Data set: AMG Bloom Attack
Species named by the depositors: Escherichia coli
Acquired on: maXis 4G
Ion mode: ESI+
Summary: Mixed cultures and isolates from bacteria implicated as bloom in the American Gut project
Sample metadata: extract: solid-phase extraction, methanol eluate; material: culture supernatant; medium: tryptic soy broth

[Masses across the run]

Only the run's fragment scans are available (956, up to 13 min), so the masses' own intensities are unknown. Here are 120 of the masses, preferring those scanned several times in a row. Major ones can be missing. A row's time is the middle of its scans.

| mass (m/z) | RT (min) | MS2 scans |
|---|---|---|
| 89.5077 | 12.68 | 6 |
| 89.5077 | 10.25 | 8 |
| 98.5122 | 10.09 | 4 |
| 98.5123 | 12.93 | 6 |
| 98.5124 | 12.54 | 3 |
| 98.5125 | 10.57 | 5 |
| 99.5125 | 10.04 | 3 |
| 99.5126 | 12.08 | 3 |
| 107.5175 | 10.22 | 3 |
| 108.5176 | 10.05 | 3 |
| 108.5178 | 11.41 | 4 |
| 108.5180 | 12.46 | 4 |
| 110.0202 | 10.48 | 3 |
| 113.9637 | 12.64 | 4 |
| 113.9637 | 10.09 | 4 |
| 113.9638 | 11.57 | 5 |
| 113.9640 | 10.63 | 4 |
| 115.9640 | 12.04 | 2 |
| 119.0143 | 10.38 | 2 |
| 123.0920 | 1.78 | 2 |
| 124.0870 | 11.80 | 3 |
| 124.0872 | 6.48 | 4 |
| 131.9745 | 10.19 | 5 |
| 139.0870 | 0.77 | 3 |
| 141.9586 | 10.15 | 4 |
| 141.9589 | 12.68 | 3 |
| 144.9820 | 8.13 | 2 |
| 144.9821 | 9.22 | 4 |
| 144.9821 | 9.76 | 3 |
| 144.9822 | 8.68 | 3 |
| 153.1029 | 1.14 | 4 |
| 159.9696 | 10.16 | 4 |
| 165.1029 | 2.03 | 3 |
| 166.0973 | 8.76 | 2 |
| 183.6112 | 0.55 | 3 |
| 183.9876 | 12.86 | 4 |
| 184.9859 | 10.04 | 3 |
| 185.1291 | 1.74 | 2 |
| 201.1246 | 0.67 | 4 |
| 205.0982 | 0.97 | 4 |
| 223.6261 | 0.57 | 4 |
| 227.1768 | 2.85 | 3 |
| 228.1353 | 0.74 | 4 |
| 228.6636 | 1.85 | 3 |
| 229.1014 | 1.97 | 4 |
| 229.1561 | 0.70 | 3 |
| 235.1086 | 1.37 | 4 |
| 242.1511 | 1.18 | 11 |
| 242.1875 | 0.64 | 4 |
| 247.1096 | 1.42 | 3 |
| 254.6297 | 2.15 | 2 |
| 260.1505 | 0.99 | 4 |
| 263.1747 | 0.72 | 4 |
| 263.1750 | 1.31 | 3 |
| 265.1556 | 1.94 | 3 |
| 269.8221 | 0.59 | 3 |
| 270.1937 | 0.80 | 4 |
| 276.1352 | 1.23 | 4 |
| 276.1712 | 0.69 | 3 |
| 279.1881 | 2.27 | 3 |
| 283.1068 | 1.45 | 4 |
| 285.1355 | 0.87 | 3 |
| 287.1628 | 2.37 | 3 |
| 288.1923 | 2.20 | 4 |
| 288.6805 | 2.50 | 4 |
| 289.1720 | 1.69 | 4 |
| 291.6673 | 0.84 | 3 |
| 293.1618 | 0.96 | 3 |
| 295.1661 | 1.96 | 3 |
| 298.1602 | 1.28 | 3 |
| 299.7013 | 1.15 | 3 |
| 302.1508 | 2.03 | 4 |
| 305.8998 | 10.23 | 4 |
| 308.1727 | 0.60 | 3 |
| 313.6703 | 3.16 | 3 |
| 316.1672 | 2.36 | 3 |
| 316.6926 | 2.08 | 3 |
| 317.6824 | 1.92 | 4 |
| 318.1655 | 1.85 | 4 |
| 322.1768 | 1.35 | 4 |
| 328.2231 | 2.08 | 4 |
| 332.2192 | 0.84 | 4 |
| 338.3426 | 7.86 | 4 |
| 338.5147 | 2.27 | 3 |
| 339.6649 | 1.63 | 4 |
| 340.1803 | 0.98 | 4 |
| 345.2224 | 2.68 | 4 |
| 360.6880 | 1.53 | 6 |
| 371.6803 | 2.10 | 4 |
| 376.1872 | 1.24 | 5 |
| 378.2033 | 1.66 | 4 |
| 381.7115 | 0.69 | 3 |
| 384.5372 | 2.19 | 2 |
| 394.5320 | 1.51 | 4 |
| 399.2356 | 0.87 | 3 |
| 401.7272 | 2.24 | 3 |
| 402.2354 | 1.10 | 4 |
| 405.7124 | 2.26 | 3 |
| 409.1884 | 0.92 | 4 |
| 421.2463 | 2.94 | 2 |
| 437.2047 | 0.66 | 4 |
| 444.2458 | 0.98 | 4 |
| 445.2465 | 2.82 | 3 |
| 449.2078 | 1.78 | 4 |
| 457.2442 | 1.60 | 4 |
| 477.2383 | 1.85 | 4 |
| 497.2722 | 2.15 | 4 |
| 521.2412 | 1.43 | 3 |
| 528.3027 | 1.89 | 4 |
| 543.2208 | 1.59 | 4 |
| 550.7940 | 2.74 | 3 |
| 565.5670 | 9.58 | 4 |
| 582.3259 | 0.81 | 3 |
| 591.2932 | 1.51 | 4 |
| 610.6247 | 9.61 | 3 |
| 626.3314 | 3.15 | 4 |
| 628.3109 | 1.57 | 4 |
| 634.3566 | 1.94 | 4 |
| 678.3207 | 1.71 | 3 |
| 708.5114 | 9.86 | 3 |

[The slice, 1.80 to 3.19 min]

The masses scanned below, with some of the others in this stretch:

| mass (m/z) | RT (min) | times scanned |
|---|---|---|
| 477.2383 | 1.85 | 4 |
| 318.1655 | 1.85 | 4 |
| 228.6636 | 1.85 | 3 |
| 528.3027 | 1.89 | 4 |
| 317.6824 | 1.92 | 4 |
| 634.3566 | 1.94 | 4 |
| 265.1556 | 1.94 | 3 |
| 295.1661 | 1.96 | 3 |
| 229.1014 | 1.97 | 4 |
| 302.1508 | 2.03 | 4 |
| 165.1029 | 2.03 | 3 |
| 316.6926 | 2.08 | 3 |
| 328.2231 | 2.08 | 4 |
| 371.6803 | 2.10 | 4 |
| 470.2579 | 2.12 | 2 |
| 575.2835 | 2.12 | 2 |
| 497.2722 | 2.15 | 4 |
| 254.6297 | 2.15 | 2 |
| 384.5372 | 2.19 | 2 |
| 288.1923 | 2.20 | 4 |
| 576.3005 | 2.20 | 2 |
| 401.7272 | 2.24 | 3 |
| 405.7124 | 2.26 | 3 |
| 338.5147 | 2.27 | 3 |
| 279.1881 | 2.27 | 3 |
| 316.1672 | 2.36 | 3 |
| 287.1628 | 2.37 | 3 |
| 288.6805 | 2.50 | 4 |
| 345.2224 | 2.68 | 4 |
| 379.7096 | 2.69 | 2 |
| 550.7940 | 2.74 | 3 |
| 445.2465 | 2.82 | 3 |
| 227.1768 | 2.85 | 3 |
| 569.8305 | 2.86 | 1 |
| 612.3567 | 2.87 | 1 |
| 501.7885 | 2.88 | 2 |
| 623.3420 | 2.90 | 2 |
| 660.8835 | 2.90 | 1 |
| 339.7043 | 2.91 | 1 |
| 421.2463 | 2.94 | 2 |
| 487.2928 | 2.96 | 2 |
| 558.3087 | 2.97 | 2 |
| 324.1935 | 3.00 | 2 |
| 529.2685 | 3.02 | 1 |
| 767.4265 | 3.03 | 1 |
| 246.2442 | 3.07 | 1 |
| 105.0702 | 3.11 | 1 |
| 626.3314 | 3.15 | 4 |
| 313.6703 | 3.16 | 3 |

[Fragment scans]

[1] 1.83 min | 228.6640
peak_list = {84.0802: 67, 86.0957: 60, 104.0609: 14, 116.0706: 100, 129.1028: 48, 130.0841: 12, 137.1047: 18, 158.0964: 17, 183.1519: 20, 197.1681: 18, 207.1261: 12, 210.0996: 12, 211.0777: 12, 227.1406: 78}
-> No annotation.

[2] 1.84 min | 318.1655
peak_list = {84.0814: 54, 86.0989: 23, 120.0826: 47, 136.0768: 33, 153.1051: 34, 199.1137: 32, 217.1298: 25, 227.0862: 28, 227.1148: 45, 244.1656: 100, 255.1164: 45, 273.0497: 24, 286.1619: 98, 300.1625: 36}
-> Tentative composition C13H24N3O6+. This spectrum alone may not be enough to confirm it. Some main peaks are unassigned, so the spectrum may be mixed.

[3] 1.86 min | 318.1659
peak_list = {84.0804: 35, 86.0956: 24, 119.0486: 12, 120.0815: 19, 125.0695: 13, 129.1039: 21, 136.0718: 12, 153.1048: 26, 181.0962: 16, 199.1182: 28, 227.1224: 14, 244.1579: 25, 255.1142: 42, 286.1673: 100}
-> Tentative composition C13H24N3O6+. May be an in-source fragment. Some main peaks are unassigned, so the spectrum may be mixed.

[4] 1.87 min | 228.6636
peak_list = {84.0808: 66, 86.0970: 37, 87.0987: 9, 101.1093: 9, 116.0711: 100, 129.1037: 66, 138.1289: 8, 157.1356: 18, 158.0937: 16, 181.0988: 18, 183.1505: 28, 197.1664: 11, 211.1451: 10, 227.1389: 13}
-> Unassigned.

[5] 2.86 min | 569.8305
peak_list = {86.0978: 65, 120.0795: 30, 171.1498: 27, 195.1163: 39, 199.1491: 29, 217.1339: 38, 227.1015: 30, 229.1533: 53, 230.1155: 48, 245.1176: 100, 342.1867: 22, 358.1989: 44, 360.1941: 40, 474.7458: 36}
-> By mass alone: 86.0978 C5H12N+. Commonly read as 86.0978 (leucine or isoleucine immonium), though other structures fit.

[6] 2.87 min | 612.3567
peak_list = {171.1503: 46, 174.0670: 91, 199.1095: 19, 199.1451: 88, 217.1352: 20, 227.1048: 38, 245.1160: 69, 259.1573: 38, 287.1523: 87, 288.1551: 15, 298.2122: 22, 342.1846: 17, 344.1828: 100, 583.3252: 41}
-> By mass alone: 171.1503 C9H19N2O+.

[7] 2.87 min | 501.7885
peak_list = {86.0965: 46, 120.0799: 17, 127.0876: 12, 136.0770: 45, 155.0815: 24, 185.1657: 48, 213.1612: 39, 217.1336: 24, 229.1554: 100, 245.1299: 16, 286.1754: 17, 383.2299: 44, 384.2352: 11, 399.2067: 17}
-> By mass alone: 127.0876 C6H11N2O+, 86.0965 C5H12N+. Commonly read as 86.0965 (leucine or isoleucine immonium), though other structures fit.

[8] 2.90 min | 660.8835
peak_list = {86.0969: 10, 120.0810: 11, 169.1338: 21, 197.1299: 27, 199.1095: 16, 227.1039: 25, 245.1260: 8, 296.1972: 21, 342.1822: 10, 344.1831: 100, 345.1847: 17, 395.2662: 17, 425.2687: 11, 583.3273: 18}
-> By mass alone: 120.0810 C8H10N+, 86.0969 C5H12N+.

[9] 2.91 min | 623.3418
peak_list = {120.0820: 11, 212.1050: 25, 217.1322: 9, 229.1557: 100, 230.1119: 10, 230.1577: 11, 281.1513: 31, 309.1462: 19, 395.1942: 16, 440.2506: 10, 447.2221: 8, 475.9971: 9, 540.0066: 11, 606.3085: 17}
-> C29H47N6O9+; most likely C29H46N6O9 as [M+H]+. No structure assigned. Confidence 0.76.

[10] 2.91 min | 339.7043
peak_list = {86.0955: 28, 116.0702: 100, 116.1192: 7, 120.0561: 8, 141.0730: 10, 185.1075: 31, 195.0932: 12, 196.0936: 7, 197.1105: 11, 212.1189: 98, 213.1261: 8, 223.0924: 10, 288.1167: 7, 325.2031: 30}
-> By mass alone: 116.1192 C5H14N3+, 116.0702 C5H10NO2+, 86.0955 C5H12N+. Commonly read as 86.0955 (leucine or isoleucine immonium), though other structures fit.

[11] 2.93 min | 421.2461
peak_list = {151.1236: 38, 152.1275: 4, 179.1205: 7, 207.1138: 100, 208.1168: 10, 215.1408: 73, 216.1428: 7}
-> Assigned ions: 207.1138 C11H15N2O2+, 151.1236 C9H15N2+. C21H33N4O5+; most likely C21H32N4O5 as [M+H]+. No structure assigned. Confidence 0.84. Class: Carboxylic acids and derivatives.

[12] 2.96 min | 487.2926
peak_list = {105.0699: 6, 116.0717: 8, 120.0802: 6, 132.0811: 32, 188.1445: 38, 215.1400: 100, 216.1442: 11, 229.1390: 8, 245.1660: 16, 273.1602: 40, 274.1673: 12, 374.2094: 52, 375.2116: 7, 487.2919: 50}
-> Peaks explained: 273.1602 C16H21N2O2+, 215.1400 C10H19N2O3+. C26H39N4O5+; most likely C26H38N4O5 as [M+H]+. No structure assigned. Confidence 0.75.

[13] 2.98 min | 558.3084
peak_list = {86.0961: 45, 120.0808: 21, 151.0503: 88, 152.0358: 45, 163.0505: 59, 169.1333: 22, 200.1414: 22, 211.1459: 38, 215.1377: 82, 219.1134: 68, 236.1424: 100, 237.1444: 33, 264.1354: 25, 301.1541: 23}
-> By mass alone: 120.0808 C8H10N+, 86.0961 C5H12N+. Commonly read as 120.0808 (phenylalanine immonium), 86.0961 (leucine or isoleucine immonium), though other structures fit.

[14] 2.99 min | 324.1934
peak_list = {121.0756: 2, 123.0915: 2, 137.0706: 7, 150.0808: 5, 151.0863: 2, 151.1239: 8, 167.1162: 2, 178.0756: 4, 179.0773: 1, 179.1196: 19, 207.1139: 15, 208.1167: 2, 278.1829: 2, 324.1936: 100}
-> Fragments: 278.1829 C15H24N3O2+, 207.1139 C11H15N2O2+, 167.1162 C9H15N2O+, 151.1239 C9H15N2+, 137.0706 C7H9N2O+, 123.0915 C7H11N2+. C16H26N3O4+; most likely C16H25N3O4 as [M+H]+. No structure assigned. Confidence 0.98. Class: Carboxylic acids and derivatives.

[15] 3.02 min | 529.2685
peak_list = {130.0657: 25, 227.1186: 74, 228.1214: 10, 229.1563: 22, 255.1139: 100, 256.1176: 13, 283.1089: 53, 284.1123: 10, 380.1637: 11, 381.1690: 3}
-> Tentative composition C27H37N4O7+. This ion alone may not settle the call. Confidence 0.81.

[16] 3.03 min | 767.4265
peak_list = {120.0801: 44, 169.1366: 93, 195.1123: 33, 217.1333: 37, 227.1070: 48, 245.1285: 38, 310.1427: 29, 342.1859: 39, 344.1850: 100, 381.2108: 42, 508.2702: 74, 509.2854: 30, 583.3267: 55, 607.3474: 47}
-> Not annotated.

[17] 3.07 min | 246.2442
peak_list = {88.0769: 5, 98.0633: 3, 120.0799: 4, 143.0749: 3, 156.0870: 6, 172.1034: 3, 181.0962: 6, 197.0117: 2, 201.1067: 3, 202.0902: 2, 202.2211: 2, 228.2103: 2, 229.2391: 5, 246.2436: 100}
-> Tentative composition C14H32NO2+. A better scan would help confirm this.

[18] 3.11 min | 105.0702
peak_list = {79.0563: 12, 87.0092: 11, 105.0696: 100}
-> The ion is C8H9+. A better scan would help confirm this.

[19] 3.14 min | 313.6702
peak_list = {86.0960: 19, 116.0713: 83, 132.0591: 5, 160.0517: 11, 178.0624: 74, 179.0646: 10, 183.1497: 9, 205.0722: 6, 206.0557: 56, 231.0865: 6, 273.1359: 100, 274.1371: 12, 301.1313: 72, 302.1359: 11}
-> By mass alone: 86.0960 C5H12N+. Commonly read as 86.0960 (leucine or isoleucine immonium), though other structures fit.

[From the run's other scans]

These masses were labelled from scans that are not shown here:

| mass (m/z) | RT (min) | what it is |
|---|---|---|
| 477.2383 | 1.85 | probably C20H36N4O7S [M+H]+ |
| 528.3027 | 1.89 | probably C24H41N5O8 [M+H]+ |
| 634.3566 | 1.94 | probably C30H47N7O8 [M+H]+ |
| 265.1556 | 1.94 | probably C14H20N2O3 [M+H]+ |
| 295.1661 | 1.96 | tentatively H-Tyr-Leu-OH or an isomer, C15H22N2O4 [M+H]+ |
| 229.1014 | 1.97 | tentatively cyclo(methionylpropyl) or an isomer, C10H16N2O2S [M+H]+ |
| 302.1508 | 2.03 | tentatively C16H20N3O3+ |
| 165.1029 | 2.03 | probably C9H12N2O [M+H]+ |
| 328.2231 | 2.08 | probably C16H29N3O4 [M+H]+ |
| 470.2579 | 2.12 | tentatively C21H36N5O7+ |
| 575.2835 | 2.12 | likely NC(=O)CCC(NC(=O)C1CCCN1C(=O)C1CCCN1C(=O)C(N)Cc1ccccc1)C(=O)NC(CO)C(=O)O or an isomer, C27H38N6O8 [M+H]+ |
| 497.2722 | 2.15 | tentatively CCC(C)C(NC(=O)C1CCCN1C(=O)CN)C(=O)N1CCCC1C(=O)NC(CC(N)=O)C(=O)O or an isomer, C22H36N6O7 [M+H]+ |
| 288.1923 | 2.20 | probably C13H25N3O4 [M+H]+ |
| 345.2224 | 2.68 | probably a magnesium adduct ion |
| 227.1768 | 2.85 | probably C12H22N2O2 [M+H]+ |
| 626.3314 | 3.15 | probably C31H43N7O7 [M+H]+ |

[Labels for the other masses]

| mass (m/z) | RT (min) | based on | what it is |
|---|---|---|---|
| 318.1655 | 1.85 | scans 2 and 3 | tentatively C13H24N3O6+ (the spectrum may be mixed) |
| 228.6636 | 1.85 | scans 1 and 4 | no label |
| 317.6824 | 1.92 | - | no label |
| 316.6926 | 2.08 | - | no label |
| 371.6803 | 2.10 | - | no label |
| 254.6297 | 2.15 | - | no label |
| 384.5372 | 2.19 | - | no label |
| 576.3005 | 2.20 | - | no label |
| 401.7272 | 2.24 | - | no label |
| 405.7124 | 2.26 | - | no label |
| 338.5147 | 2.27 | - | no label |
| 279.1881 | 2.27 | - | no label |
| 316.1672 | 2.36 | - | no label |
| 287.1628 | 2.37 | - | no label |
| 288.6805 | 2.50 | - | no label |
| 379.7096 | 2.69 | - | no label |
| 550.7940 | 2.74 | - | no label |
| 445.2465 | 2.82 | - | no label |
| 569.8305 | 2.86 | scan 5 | no label |
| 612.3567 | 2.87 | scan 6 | no label |
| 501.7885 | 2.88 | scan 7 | no label |
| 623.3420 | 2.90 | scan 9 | probably C29H46N6O9 [M+H]+ |
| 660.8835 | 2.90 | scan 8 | no label |
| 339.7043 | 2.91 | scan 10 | no label |
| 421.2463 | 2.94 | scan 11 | probably C21H32N4O5 [M+H]+ |
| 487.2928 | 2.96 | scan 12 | probably C26H38N4O5 [M+H]+ |
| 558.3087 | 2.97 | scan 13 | no label |
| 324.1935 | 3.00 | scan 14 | probably C16H25N3O4 [M+H]+ |
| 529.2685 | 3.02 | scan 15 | tentatively C27H37N4O7+ |
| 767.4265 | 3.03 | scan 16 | no label |
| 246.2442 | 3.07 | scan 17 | tentatively C14H32NO2+ |
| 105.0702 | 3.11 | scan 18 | probably C8H9+ |
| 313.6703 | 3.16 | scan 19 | no label |